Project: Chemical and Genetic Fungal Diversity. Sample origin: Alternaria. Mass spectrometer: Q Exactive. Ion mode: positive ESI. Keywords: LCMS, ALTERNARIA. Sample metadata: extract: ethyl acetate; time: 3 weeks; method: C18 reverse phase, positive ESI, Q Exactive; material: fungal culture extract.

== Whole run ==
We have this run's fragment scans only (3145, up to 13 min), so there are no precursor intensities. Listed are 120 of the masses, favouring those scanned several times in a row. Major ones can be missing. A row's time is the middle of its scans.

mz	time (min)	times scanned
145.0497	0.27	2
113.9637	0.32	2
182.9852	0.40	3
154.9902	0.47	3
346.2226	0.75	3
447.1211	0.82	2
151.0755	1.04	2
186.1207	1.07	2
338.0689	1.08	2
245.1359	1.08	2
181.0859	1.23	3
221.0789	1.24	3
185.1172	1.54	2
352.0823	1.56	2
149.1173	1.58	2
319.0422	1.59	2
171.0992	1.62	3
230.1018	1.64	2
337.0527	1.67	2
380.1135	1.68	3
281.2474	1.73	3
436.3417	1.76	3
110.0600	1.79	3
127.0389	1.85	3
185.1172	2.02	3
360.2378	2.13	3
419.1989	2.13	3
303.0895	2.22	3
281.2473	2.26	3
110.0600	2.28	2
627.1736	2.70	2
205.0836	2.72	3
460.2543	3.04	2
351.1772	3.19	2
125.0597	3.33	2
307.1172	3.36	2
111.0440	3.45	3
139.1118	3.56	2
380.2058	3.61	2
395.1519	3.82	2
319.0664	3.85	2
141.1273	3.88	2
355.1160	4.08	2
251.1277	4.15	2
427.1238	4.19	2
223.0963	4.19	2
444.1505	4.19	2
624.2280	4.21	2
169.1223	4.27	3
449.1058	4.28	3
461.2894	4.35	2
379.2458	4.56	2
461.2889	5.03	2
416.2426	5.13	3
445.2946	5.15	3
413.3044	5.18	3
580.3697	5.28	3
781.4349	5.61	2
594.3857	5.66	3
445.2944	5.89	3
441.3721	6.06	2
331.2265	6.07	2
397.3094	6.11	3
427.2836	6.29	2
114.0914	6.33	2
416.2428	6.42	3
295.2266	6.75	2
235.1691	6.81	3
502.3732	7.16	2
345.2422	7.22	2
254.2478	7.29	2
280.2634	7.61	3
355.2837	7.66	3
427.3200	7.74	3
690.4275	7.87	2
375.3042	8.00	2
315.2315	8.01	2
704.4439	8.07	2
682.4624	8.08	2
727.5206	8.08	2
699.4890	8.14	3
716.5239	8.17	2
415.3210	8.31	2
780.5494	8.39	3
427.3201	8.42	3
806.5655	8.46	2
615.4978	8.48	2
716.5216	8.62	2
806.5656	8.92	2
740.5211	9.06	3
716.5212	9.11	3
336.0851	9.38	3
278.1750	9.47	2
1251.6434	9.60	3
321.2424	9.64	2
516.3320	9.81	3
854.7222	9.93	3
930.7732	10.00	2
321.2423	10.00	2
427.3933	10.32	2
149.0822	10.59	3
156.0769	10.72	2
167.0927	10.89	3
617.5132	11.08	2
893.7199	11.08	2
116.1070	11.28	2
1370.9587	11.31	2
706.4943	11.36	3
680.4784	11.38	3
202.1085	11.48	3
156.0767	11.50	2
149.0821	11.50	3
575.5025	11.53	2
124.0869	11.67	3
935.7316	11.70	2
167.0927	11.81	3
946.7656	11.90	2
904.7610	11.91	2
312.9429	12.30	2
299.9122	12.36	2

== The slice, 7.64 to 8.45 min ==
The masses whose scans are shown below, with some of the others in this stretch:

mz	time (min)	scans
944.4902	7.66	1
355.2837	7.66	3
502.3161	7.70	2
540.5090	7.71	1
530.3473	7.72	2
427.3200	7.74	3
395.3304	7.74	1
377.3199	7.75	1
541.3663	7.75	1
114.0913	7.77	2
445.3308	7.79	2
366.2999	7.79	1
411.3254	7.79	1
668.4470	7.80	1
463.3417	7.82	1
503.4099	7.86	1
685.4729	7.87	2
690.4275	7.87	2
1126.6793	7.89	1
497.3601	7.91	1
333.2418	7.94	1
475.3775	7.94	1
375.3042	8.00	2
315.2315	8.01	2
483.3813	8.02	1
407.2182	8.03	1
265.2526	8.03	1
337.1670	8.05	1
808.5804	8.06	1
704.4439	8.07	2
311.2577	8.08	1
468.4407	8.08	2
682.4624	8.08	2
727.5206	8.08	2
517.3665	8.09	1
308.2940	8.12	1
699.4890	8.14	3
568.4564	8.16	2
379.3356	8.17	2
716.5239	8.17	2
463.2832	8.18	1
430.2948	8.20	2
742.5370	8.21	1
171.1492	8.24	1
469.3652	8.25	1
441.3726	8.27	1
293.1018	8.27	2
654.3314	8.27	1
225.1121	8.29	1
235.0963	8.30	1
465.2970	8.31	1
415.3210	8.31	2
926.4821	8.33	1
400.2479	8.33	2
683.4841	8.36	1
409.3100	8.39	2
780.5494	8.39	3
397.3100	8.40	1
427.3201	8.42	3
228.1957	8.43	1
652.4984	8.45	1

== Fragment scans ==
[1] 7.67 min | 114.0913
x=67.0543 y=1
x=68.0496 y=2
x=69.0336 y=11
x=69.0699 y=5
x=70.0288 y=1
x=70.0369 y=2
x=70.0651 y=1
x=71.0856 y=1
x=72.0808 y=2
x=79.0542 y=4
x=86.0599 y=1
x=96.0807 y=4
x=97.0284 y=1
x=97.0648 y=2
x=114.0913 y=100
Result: Assigned product ions: 96.0807 C6H10N+, 79.0542 C6H7+, 72.0808 C4H10N+, 69.0699 C5H9+, 69.0336 C4H5O+, 68.0496 C4H6N+. The ion is C6H12NO+. Confidence 1.00.

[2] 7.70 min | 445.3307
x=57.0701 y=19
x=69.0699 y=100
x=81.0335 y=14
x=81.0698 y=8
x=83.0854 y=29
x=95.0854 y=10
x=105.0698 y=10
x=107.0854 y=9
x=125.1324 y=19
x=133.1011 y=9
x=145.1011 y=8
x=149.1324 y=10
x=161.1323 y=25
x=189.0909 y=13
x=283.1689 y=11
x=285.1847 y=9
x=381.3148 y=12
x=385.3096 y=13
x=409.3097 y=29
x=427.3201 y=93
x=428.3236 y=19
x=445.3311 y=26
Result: Fragments: 427.3201 C28H43O3+, 83.0854 C6H11+, 69.0699 C5H9+. The ion is C28H45O4+. Confidence 1.00.

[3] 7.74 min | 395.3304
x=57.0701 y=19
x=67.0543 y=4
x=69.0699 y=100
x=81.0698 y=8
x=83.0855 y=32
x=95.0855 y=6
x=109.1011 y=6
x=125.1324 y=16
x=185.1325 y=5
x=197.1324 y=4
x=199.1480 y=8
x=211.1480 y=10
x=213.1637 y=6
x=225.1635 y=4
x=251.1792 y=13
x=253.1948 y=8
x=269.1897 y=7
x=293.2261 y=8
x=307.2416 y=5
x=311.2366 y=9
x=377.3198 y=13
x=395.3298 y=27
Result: Fragment formulas: 125.1324 C9H17+, 83.0855 C6H11+, 69.0699 C5H9+, 57.0701 C4H9+. C28H43O+; most likely C28H42O as [M+H]+. No structure assigned. Confidence 0.77.
Possible structures (probability): CC(C)C(C)C=CC(C)C1CC=C2C3=C(CCC21C)C1(C)CCC(O)CC1=CC3 as [M+H]+, p=0.34; Cerevisterol, CC(C)C(C)C=CC(C)C1CCC2C3=CC(O)C4(O)CC(O)CCC4(C)C3CCC21C as [M+H-2H2O]+, p=0.14; something else, p=0.52

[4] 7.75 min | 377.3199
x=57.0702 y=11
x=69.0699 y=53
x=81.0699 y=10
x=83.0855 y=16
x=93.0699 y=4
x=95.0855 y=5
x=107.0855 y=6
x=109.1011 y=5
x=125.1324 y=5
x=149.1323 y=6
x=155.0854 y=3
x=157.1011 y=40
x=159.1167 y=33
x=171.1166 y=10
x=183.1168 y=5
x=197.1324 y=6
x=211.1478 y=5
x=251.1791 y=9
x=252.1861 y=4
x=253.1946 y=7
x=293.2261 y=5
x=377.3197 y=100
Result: Assigned product ions: 157.1011 C12H13+, 69.0699 C5H9+. The ion is C28H41+. Confidence 0.99.
Possible structures for C28H44O2 [M+H-2H2O]+ (probability): CC1=C(C=CC2=CCCC3(C)C2CCC3C(C)C=CC(C)C(C)C)CC(O)CC1O, p=0.06; CC(C)C(C)C=CC(C)C1CCC2C3=C(CCC21C)C1(C)CCC(O)CC1(O)C=C3 (in silico), p=0.05; something else, p=0.89

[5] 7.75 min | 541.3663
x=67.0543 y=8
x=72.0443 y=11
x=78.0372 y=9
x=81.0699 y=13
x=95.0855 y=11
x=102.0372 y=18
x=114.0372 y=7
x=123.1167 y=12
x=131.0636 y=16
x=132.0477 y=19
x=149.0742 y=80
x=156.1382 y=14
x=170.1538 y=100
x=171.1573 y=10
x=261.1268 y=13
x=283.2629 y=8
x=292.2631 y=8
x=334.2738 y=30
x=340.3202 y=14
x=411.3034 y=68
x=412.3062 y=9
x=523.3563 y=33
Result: C29H53N2O5S+; most likely C29H52N2O5S as [M+H]+. No structure assigned. Confidence 0.93. Class: Fatty Acyls.
Possible structures for C29H52N2O5S [M+H]+ (probability): CCCCCC=CCC=CCCCCCCCC(=O)SCCNC(=O)CCNC(=O)C(O)C(C)(C)CO (in silico), p=0.21; something else, p=0.79

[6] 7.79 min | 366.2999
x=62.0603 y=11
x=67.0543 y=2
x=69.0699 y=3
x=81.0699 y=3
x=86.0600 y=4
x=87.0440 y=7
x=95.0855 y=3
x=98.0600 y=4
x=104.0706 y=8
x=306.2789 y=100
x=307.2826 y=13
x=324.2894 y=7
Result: C22H40NO3+; most likely C22H39NO3 as [M+H]+. No structure assigned. Confidence 0.84. Class: Fatty Acyls.
Possible structures for C22H39NO3 [M+H]+ (probability): CCCCCC=CCC=CCCCCCCCC(=O)NCCOC(C)=O (in silico), p=0.22; something else, p=0.78

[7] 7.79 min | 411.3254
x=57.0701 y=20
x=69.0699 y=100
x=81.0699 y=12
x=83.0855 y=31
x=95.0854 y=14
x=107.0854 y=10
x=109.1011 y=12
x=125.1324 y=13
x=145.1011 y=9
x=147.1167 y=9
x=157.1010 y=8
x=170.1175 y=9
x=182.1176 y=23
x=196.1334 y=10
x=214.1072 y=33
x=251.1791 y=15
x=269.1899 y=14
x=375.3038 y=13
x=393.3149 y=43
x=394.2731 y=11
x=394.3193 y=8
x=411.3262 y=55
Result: The ion is C28H43O2+. Confidence 0.93. Class: Steroids and steroid derivatives.

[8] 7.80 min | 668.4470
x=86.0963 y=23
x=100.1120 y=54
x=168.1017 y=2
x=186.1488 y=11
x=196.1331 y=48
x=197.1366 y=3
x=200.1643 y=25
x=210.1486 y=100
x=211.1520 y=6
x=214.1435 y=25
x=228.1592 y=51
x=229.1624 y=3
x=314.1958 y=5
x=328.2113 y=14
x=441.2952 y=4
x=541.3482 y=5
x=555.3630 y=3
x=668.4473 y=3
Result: Assigned product ions: 210.1486 C12H20NO2+, 100.1120 C6H14N+. The ion is C35H62N3O9+. Confidence 1.00. Class: Peptidomimetics.

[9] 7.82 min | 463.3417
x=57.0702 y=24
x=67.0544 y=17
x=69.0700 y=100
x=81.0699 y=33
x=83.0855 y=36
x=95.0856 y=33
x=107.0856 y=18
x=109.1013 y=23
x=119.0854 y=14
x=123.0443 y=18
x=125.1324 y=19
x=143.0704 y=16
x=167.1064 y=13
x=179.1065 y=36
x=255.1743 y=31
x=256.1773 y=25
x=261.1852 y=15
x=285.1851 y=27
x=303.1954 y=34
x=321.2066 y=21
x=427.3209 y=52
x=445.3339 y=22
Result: Assigned ions: 427.3209 C28H43O3+, 303.1954 C19H27O3+, 179.1065 C11H15O2+, 83.0855 C6H11+, 81.0699 C6H9+, 69.0700 C5H9+. The ion is C28H47O5+. Confidence 1.00. Class: Steroids and steroid derivatives.

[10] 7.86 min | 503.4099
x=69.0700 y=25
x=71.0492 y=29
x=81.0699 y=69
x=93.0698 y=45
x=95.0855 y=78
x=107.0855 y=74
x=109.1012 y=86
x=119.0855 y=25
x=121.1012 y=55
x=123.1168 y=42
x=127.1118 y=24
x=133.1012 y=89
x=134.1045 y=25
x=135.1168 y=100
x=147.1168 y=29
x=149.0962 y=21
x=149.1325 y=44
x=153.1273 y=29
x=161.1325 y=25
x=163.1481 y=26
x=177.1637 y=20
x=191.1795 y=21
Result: Fragment formulas: 135.1168 C10H15+, 133.1012 C10H13+. The ion is C32H55O4+. Confidence 1.00. Class: Prenol lipids.

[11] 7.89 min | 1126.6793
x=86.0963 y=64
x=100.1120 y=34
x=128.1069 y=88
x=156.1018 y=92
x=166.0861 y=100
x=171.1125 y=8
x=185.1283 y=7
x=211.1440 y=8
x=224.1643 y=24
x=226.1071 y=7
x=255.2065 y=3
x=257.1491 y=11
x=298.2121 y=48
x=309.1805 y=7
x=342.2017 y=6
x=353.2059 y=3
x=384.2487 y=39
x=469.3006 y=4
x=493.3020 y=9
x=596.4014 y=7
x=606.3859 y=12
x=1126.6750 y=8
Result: Tentatively SDZ 90-215, CCC(C)C1C(=O)N(C)C(C(C)CC)C(=O)NCC(=O)N(C)C(C(C)C)C(=O)NC(Cc2ccc(OC)cc2)C(=O)OC(C)C(=O)N2CCCCC2C(=O)N(C)C(C(C)C)C(=O)NC(C(C)C)C(=O)N(C)C(CC(=O)O)C(=O)N1C or a related isomer (C57H91N9O14, [M+H]+). Confidence 0.52. Class: Peptidomimetics.
Possible structures for C57H91N9O14 [M+H]+ (probability): SDZ 90-215, CCC(C)C1C(=O)N(C)C(C(C)CC)C(=O)NCC(=O)N(C)C(C(C)C)C(=O)NC(Cc2ccc(OC)cc2)C(=O)OC(C)C(=O)N2CCCCC2C(=O)N(C)C(C(C)C)C(=O)NC(C(C)C)C(=O)N(C)C(CC(=O)O)C(=O)N1C, p=0.39; something else, p=0.61

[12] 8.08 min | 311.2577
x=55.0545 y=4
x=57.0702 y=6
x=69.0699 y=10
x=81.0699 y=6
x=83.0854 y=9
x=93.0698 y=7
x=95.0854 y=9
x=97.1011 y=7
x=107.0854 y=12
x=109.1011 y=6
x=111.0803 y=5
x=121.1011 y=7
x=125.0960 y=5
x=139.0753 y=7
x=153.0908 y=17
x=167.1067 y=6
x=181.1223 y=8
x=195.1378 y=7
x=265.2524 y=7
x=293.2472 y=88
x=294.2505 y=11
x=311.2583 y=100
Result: Fragment formulas: 293.2472 C19H33O2+, 153.0908 C9H13O2+. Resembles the [M+H-H2O]+ spectrum of FA 18:1 (m/z 265.2526); the precursor differs by +CH2O2. Ion formula C19H35O3+. The link is tentative.

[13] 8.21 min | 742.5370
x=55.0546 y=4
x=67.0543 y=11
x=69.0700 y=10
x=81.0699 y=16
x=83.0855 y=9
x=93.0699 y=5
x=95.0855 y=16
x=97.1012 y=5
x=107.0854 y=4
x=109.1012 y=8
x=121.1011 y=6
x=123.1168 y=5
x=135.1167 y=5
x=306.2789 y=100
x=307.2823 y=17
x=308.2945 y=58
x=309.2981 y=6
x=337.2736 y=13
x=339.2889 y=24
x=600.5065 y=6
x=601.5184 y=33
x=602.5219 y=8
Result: Fragments: 308.2945 C20H38NO+, 306.2789 C20H36NO+. Level 3: PE 36:3 | C41H76NO8P | [M+H]+. Only the total of carbons and double bonds is known.

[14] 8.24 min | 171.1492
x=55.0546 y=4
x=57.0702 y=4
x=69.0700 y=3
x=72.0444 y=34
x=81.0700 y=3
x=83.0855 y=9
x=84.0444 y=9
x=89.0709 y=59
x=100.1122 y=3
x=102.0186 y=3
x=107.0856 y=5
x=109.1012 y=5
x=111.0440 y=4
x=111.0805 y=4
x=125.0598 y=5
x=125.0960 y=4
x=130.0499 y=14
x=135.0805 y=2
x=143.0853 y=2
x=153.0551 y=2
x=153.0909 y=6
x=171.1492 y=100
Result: C9H19N2O+; most likely C9H18N2O as [M+H]+. No structure assigned. Confidence 0.94.
Possible structures for C9H18N2O [M+H]+ (probability): 3-Cyclohexyl-1,1-dimethylurea, CN(C)C(=O)NC1CCCCC1, p=0.14; something else, p=0.86

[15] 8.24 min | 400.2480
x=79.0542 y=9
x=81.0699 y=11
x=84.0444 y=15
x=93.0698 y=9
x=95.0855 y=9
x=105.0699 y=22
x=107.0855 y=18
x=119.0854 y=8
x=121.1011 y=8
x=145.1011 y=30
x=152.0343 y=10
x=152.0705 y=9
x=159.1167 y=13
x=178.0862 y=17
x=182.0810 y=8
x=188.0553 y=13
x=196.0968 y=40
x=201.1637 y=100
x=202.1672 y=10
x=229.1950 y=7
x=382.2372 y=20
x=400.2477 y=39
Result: Fragment formulas: 201.1637 C15H21+, 196.0968 C10H14NO3+, 145.1011 C11H13+, 105.0699 C8H9+. [M+H]+ of C24H33NO4. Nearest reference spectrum Altersetin, CC=CC=CC1C=CC2CC(C)CCC2C1(C)C(O)=C1C(=O)C(C(C)O)N=C1O; the fit is partial, so an isomer is as likely. Could also be CC=CC=CC1C=CC2CC(C)CCC2C1(C)C(=O)c1c(O)[nH]c(C(C)O)c1O.

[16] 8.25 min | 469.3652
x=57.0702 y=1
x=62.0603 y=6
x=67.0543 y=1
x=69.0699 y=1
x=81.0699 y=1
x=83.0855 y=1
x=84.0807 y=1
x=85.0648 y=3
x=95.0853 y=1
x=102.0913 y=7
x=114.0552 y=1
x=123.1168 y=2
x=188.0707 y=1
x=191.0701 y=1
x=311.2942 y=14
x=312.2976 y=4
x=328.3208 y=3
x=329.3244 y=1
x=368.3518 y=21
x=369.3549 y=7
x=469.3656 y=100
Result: Best ion formula, uncertain: C31H49O3+. A better scan would help confirm this.

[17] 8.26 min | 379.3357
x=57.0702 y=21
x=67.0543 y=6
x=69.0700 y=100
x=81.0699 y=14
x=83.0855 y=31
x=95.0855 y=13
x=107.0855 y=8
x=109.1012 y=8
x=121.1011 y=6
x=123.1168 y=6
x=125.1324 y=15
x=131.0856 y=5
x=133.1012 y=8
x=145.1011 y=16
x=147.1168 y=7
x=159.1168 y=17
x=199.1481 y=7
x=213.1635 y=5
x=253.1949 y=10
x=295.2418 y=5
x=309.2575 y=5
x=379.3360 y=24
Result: The ion is C28H43+. Confidence 1.00.
Possible structures (probability): Ergosterol, CC(C)C(C)C=CC(C)C1CCC2C3=CC=C4CC(O)CCC4(C)C3CCC21C as [M+H-H2O]+, p=0.26; CC(C)C(C)C=CC(C)C1CCC2C3C(O)C=C4CC(O)CCC4(C)C3CCC12C as [M+H-2H2O]+, p=0.08; CC1=C(C=CC2=CCCC3(C)C2CCC3C(C)C=CC(C)C(C)C)CC(O)CC1 as [M+H-H2O]+, p=0.04; ergosta-7,22-diene-3beta,6beta-diol, CC(C)C(C)C=CC(C)C1CCC2C3=CC(O)C4CC(O)CCC4(C)C3CCC21C as [M+H-2H2O]+, p=0.03; something else, p=0.59

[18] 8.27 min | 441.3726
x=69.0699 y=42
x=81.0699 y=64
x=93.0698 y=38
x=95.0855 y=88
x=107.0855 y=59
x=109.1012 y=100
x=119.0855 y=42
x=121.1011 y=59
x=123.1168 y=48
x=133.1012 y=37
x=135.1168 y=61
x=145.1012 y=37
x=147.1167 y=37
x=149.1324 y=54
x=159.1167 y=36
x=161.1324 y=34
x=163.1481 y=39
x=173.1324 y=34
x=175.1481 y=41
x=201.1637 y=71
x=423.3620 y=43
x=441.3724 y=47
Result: Assigned ions: 201.1637 C15H21+, 135.1168 C10H15+, 109.1012 C8H13+, 107.0855 C8H11+, 95.0855 C7H11+, 81.0699 C6H9+. C30H49O2+; most likely C30H48O2 as [M+H]+. No structure assigned. Confidence 0.84. Class: Prenol lipids.
Possible structures for C30H48O2 [M+H]+ (probability): 22-Hydoxy-2-hopen-1-one, CC(C)(O)C1CCC2(C)C1CCC1(C)C2CCC2C3(C)C(=O)C=CC(C)(C)C3CCC21C, p=0.07; cycloartane-3,24-dione, CC(C)C(=O)CCC(C)C1CCC2(C)C3CCC4C(C)(C)C(=O)CCC45CC35CCC12C, p=0.03; something else, p=0.90

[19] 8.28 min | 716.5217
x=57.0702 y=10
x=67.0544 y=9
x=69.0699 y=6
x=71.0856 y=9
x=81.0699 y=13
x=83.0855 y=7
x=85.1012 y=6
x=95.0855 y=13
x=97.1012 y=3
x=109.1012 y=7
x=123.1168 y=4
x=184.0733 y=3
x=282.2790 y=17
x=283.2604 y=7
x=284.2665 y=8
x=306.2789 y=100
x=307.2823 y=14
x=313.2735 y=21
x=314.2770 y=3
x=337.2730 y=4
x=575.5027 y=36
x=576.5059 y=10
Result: Peaks explained: 575.5027 C37H67O4+, 306.2789 C20H36NO+. Lipid: PE 34:2 (C39H74NO8P, [M+H]+).

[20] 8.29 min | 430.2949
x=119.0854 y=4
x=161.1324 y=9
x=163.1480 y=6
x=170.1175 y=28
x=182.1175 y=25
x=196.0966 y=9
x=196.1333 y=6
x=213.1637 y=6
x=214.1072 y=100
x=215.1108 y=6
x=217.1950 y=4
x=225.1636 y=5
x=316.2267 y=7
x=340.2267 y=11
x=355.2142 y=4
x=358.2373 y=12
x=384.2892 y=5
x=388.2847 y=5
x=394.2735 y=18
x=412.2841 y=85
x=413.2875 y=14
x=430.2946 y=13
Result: C26H39NO4, [M+H]+, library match (level 2). SMILES CCC(C)c1c(O)c(C(=O)C2C3C(C)CC(C)CC3C=CC2C2(C)OC2C)c(O)n1C

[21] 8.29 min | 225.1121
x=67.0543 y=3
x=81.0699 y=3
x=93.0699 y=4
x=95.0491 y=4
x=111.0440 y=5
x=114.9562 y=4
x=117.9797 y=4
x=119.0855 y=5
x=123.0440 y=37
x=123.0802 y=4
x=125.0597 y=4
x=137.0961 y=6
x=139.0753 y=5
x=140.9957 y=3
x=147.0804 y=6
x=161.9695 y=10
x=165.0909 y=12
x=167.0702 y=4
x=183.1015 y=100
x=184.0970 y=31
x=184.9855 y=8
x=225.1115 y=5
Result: Peaks explained: 183.1015 C10H15O3+, 165.0909 C10H13O2+, 123.0440 C7H7O2+. C12H17O4+; most likely C12H16O4 as [M+H]+. No structure assigned. Confidence 0.97.

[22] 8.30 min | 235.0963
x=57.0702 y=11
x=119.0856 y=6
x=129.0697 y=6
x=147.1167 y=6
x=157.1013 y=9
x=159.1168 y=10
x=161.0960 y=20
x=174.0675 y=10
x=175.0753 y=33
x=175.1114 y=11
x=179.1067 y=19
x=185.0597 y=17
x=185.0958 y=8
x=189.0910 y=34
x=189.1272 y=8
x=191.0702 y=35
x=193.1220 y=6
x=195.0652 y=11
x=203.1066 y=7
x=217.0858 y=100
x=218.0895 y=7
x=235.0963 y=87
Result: C13H15O4+; most likely C13H14O4 as [M+H]+. No structure assigned. Confidence 0.83.

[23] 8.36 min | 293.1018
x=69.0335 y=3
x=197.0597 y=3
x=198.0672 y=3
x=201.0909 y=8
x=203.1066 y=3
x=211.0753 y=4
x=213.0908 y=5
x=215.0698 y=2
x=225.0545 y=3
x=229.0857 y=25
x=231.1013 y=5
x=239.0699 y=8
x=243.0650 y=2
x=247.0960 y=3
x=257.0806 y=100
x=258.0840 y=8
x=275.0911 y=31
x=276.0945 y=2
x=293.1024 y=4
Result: C15H16O6, seen as [M+H]+. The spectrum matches Altenuene, COc1cc(O)c2c(c1)C1=CC(O)C(O)CC1(C)OC2=O (MSI level 2).

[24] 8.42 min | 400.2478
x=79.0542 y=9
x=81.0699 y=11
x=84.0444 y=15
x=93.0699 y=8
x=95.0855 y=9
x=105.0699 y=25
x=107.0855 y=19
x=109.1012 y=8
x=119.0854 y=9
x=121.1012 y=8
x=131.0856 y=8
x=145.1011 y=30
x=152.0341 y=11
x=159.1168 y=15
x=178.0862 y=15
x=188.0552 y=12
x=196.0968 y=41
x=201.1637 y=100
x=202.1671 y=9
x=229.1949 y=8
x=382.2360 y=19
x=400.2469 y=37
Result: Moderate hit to Altersetin, CC=CC=CC1C=CC2CC(C)CCC2C1(C)C(O)=C1C(=O)C(C(C)O)N=C1O; C24H33NO4 as [M+H]+. The formula is firmer than the structure. Alternative with the same formula: CC=CC=CC1C=CC2CC(C)CCC2C1(C)C(=O)c1c(O)[nH]c(C(C)O)c1O. Belongs to Organoheterocyclic compounds / Pyrrolines.

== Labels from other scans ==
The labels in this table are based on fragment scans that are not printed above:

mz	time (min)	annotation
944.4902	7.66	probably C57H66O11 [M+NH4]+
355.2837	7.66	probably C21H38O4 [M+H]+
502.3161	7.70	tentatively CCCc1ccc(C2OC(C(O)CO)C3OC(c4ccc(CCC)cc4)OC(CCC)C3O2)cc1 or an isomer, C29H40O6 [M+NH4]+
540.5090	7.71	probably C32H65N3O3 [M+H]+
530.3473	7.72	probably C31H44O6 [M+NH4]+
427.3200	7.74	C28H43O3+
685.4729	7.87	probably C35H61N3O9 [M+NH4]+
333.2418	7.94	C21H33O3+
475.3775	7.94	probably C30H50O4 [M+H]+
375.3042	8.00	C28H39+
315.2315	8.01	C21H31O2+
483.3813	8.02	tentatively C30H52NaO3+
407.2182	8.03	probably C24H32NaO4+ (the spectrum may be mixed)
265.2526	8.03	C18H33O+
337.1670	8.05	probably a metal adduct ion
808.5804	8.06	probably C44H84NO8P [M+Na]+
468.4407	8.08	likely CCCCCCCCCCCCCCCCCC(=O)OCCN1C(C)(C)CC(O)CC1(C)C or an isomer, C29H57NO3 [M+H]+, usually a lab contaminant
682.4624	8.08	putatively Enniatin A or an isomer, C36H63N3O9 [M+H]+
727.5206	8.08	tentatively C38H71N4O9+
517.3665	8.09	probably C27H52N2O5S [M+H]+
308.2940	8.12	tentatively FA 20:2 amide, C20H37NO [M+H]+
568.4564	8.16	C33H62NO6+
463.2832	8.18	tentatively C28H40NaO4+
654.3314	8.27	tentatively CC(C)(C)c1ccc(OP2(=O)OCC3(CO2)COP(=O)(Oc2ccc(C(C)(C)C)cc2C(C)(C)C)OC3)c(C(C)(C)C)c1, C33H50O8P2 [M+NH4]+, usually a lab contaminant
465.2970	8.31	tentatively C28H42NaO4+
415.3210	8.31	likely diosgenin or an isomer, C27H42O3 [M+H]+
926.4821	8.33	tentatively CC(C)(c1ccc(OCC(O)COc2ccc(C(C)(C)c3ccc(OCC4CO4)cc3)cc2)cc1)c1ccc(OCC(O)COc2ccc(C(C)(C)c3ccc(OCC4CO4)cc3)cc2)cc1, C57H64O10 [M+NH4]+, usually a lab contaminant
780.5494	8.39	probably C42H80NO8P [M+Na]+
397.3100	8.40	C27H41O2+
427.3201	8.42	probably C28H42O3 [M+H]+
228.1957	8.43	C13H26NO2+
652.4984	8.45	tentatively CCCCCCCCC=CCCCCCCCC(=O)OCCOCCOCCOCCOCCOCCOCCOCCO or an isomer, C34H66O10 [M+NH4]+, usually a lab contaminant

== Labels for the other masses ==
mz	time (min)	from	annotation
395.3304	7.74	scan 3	probably C28H42O [M+H]+
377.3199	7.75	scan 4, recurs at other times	C28H41+ (perhaps background, or a peak's tail)
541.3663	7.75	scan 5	probably C29H52N2O5S [M+H]+
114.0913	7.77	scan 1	C6H12NO+
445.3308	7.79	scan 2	C28H45O4+
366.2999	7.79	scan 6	probably C22H39NO3 [M+H]+
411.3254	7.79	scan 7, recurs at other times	C28H43O2+ (perhaps background, or a peak's tail)
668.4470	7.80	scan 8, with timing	probably [M+H]+ of the molecule that gives 685.4729 (C35H61N3O9)
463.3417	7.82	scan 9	C28H47O5+
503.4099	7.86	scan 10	C32H55O4+
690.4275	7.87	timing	probably [M+Na]+ of the molecule that gives 685.4729 (C35H61N3O9)
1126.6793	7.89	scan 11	tentatively SDZ 90-215 or an isomer, C57H91N9O14 [M+H]+
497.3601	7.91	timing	probably [M+Na]+ of the molecule that gives 475.3775 (C30H50O4)
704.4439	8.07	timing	probably [M+Na]+ of the molecule that gives 682.4624 (putatively Enniatin A or an isomer)
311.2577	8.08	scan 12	C19H35O3+
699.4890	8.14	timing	probably [M+NH4]+ of the molecule that gives 682.4624 (putatively Enniatin A or an isomer)
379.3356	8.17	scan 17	C28H43+
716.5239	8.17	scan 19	PE 34:2, C39H74NO8P [M+H]+
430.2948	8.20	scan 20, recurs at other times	putatively CCC(C)c1c(O)c(C(=O)C2C3C(C)CC(C)CC3C=CC2C2(C)OC2C)c(O)n1C, C26H39NO4 [M+H]+ (perhaps background, or a peak's tail)
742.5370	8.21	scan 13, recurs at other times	PE 36:3, C41H76NO8P [M+H]+ (perhaps background, or a peak's tail)
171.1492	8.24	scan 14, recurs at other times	probably C9H18N2O [M+H]+ (perhaps background, or a peak's tail)
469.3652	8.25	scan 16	tentatively C31H49O3+
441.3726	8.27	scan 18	probably C30H48O2 [M+H]+
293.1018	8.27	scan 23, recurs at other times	putatively Altenuene, C15H16O6 [M+H]+ (perhaps background, or a peak's tail)
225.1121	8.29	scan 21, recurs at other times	probably C12H16O4 [M+H]+ (perhaps background, or a peak's tail)
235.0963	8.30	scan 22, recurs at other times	probably C13H14O4 [M+H]+ (perhaps background, or a peak's tail)
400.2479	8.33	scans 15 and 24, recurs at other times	tentatively Altersetin or an isomer, C24H33NO4 [M+H]+ (perhaps background, or a peak's tail)
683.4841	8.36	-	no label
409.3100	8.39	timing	probably [M+H-H2O]+ of the molecule that gives 427.3201 (C28H42O3)

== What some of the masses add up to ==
- At 7.87 min, 3 masses probably come from one molecule, C35H61N3O9: 685.4729 [M+NH4]+, 668.4470 [M+H]+ and 690.4275 [M+Na]+.
- At 7.94 min, 2 masses probably come from one molecule, C30H50O4: 475.3775 [M+H]+ and 497.3601 [M+Na]+.
- At 8.08 min, 3 masses probably come from one molecule, putatively Enniatin A or an isomer (C36H63N3O9): 682.4624 [M+H]+, 704.4439 [M+Na]+ and 699.4890 [M+NH4]+.
- At 8.42 min, 2 masses probably come from one molecule, C28H42O3: 427.3201 [M+H]+ and 409.3100 [M+H-H2O]+.